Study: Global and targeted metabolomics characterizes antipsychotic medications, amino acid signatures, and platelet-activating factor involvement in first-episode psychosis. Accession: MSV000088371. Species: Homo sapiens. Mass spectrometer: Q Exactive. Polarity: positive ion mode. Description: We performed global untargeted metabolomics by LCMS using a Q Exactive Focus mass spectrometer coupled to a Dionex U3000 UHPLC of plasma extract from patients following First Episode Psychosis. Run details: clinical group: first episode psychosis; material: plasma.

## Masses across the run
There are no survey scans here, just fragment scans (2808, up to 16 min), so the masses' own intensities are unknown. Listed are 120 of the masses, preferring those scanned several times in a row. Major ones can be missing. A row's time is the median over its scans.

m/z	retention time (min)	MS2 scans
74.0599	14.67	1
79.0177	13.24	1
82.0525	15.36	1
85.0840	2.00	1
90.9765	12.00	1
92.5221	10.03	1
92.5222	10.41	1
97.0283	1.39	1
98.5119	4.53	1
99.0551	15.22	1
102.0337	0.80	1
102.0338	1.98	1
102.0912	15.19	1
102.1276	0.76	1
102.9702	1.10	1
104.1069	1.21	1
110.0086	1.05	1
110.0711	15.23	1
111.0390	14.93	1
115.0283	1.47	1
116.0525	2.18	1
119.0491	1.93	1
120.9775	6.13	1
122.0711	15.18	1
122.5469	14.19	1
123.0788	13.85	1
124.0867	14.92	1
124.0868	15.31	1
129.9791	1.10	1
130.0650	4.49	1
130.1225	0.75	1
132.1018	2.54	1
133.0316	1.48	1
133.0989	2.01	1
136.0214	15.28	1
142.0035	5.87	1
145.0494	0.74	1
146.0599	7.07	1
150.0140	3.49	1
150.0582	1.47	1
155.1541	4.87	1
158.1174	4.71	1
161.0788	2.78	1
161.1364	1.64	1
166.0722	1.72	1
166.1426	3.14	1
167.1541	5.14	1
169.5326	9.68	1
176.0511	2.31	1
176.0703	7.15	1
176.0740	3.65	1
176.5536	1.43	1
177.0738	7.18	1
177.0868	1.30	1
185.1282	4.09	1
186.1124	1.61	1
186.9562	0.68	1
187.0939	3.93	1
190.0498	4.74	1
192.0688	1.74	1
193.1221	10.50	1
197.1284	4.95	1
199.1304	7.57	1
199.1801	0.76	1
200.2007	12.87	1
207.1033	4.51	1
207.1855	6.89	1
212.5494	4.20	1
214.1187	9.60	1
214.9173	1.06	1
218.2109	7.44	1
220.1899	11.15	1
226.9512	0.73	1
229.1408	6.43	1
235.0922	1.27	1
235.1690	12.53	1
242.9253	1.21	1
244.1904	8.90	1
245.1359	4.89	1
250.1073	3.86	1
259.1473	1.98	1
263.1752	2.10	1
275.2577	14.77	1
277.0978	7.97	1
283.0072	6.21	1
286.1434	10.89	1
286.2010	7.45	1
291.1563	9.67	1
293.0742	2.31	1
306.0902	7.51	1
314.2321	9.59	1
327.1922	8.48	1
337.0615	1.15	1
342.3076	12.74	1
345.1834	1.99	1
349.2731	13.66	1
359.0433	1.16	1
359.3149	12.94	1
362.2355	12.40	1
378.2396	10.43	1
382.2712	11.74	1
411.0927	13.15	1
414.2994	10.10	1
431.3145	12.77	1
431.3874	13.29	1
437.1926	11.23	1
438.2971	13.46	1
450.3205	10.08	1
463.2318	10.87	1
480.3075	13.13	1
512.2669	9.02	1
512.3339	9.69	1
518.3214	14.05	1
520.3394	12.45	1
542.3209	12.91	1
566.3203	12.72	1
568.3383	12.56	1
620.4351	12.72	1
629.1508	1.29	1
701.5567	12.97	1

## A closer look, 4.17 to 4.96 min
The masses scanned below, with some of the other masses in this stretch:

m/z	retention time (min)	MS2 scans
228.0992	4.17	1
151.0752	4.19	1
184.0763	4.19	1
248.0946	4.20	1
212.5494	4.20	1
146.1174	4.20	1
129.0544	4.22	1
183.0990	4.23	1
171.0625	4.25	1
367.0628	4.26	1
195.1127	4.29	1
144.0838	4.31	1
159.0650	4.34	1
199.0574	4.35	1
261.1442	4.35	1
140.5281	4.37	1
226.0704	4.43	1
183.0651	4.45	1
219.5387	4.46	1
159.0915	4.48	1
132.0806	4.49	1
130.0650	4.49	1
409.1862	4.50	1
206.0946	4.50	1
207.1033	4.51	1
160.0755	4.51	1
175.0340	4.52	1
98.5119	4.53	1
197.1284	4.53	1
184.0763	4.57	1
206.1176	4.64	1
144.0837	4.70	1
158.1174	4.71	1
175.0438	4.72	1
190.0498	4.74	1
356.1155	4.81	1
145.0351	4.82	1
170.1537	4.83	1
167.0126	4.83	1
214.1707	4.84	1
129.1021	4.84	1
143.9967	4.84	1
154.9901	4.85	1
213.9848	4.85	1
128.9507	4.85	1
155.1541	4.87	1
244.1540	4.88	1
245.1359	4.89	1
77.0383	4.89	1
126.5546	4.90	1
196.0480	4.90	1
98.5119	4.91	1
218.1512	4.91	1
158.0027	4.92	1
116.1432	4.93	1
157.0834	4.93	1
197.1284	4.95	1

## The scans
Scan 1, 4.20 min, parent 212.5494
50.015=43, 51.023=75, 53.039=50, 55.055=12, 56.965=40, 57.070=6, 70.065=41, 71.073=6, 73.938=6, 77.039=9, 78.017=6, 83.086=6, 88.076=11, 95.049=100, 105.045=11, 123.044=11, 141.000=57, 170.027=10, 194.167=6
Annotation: No confident formula. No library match.

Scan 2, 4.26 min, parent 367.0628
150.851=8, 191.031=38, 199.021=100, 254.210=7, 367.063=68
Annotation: Composition C14H16NaO10+; not identified further.
Assigned peaks: 367.063 = C14H16NaO10+ (precursor) | 199.021 = C6H8NaO6+ | 191.031 = C8H8NaO4+

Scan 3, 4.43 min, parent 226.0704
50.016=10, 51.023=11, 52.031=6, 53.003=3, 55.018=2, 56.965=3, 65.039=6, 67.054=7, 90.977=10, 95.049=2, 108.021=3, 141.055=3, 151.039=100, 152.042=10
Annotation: Composition C10H12NO5+; not identified further. Likely class: Carboxylic acids and derivatives.
Assigned peaks: 151.039 = C8H7O3+ loss of C2H5NO2 | 67.054 = C5H7+ | 65.039 = C5H5+ | 51.023 = C4H3+

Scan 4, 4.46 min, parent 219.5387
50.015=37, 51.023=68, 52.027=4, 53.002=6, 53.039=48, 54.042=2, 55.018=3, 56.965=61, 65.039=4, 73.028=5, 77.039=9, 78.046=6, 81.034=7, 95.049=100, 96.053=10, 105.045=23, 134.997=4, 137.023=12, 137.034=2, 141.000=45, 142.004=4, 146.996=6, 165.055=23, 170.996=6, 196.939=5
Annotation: No confident formula. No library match.

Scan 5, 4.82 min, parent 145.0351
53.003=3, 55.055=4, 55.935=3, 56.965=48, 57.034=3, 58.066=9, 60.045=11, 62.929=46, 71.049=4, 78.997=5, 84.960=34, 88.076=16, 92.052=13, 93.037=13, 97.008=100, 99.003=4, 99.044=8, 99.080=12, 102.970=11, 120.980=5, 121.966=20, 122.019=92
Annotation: Fragments with one fitting formula: 99.044 C5H7O2+. No confident formula. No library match.

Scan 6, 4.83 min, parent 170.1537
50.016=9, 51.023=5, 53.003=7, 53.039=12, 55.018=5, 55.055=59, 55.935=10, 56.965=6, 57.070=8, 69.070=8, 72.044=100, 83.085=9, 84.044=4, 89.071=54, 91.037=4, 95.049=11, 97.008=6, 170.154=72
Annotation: Ion C10H20NO+, likely [M+H]+ of C10H19NO; structure open.
Assigned peaks: 170.154 = C10H20NO+ (precursor) | 84.044 = C4H6NO+ loss of C6H14 | 83.085 = C6H11+ loss of C4H9NO | 72.044 = C3H6NO+ loss of C7H14 | 69.070 = C5H9+ | 57.070 = C4H9+ | 55.055 = C4H7+ | 55.018 = C3H3O+ | 53.039 = C4H5+ | 53.003 = C3HO+ | 51.023 = C4H3+

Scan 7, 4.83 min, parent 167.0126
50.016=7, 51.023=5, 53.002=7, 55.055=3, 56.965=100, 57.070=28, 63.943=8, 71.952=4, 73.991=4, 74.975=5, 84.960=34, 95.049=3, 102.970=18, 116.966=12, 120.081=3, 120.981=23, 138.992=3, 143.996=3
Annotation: Likely inorganic or metal-containing ion.

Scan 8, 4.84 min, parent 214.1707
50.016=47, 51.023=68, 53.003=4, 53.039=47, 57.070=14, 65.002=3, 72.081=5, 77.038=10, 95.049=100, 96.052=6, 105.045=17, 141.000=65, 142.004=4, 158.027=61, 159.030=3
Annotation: No confident formula. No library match.

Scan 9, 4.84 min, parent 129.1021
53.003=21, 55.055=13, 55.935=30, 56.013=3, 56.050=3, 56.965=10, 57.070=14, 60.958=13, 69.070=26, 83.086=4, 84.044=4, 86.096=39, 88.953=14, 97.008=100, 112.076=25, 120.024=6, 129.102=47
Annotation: Ion C6H13N2O+, likely [M+H]+ of C6H12N2O; structure open.

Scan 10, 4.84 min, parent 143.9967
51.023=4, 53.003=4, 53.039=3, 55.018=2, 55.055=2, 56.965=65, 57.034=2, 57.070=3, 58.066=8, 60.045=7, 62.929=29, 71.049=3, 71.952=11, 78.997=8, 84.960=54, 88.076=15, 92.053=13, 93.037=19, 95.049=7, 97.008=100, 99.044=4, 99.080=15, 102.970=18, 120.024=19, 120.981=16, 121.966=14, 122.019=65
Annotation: No confident formula. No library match.

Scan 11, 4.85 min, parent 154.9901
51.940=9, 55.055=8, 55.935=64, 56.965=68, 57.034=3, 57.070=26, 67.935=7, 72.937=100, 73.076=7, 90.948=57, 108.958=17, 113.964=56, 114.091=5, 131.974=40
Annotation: Likely inorganic or metal-containing ion.

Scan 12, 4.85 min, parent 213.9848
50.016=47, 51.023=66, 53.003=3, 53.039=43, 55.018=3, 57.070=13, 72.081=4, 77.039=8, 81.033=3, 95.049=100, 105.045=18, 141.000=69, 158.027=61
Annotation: No confident formula. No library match.

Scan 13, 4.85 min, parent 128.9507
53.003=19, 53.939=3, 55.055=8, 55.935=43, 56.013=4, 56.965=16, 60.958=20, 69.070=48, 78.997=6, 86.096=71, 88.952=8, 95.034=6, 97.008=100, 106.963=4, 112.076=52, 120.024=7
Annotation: Reads as iron adduct ion (FeC2H3NO2+). This scan alone may not settle the call.

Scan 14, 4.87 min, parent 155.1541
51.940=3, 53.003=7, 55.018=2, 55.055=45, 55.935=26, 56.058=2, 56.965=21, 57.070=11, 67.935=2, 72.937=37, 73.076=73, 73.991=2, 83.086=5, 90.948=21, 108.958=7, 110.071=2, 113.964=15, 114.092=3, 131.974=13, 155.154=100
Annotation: Ion formula probably C9H19N2+. The call may need more than this one scan.

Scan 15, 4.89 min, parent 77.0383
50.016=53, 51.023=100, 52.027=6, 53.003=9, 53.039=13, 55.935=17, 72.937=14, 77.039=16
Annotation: Ion formula probably C6H5+.
Assigned peaks: 77.039 = C6H5+ (precursor) | 51.023 = C4H3+ loss of C2H2 | 50.016 = C4H2+•

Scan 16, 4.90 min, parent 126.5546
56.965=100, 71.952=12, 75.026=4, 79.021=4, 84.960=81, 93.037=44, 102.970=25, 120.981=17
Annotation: Likely inorganic or metal-containing ion.

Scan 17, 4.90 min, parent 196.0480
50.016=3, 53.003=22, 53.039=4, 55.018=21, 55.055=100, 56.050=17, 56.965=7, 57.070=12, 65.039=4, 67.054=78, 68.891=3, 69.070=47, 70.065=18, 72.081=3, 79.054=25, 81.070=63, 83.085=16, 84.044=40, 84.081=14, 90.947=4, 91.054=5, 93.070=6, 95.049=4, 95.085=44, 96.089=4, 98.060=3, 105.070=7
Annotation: Fragments with one fitting formula: 91.054 C7H7+, 84.044 C4H6NO+, 56.050 C3H6N+, 55.018 C3H3O+. Often a marker: 84.044 (glutamate or glutamine fragment); isomers are possible. No confident formula. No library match.

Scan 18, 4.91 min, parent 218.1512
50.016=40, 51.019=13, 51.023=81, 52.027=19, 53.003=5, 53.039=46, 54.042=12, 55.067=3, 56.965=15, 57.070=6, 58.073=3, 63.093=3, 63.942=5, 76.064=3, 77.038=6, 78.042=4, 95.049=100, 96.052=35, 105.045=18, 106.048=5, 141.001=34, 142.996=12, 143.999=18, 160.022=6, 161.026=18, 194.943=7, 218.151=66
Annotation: Ion C12H21NNaO+, likely [M+Na]+ of C12H21NO; structure open. Another ion of the same compound would help confirm this.
Assigned peaks: 218.151 = C12H21NNaO+ (precursor) | 95.049 = C6H7O+ | 77.038 = C6H5+ | 57.070 = C4H9+ | 53.039 = C4H5+ | 53.003 = C3HO+ | 51.023 = C4H3+ | 50.016 = C4H2+•

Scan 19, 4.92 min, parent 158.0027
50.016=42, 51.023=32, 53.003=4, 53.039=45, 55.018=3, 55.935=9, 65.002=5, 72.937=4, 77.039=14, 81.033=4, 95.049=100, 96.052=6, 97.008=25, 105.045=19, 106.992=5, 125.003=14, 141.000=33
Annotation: No confident formula. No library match.

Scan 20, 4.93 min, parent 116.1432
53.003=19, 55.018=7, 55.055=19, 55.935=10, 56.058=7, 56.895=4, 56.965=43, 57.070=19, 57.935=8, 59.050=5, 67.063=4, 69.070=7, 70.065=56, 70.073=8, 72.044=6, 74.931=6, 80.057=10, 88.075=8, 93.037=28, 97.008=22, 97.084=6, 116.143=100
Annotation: Losses from the precursor: C3H9N to 57.070. Fragments with one fitting formula: 57.070 C4H9+. No confident formula. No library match.

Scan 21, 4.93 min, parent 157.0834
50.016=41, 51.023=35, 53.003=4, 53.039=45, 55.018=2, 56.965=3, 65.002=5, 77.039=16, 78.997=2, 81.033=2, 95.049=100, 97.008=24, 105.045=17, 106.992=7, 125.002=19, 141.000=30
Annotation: Ion formula probably C6H14NaO3+. The call may need more than this one scan.

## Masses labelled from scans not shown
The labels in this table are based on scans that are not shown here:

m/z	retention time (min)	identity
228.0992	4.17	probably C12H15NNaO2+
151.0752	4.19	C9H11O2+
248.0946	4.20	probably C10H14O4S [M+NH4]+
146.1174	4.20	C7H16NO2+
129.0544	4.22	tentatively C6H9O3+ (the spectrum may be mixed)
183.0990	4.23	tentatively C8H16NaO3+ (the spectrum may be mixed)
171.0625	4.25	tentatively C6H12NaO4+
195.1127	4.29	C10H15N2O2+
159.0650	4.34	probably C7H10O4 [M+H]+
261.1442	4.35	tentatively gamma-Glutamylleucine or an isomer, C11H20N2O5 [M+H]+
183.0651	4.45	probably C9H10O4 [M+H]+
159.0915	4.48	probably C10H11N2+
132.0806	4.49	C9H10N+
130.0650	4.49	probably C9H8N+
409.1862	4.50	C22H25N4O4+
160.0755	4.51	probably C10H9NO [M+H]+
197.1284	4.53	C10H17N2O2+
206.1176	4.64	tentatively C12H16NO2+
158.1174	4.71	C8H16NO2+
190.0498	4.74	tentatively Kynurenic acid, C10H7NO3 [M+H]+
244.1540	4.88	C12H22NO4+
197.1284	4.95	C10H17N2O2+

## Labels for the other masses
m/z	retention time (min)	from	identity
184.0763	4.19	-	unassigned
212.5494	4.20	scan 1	unassigned
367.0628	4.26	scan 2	C14H16NaO10+
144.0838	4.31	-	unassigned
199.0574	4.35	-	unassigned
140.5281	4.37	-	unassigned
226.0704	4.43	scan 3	C10H12NO5+
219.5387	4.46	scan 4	unassigned
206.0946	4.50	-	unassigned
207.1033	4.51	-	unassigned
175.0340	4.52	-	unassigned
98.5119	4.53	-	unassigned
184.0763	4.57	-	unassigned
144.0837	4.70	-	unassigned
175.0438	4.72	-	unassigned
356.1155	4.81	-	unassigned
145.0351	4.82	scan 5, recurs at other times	unassigned (perhaps background, or a peak's tail)
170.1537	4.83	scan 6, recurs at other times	probably C10H19NO [M+H]+ (perhaps background, or a peak's tail)
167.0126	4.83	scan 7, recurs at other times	probably an inorganic or metal-containing ion (perhaps background, or a peak's tail)
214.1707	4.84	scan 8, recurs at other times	unassigned (perhaps background, or a peak's tail)
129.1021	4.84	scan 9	probably C6H12N2O [M+H]+
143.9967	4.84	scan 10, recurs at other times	unassigned (perhaps background, or a peak's tail)
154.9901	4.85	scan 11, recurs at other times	probably an inorganic or metal-containing ion (perhaps background, or a peak's tail)
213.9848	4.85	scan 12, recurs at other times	unassigned (perhaps background, or a peak's tail)
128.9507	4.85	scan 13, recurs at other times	probably an iron adduct ion (perhaps background, or a peak's tail)
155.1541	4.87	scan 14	tentatively C9H19N2+
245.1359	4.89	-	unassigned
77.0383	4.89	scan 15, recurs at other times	tentatively C6H5+ (perhaps background, or a peak's tail)
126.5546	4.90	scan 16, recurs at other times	probably an inorganic or metal-containing ion (perhaps background, or a peak's tail)
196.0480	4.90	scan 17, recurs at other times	unassigned (perhaps background, or a peak's tail)
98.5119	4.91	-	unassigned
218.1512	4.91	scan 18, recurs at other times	probably C12H21NO [M+Na]+ (perhaps background, or a peak's tail)
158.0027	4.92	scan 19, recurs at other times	unassigned (perhaps background, or a peak's tail)
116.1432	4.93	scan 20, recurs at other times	unassigned (perhaps background, or a peak's tail)
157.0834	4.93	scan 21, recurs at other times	tentatively C6H14NaO3+ (perhaps background, or a peak's tail)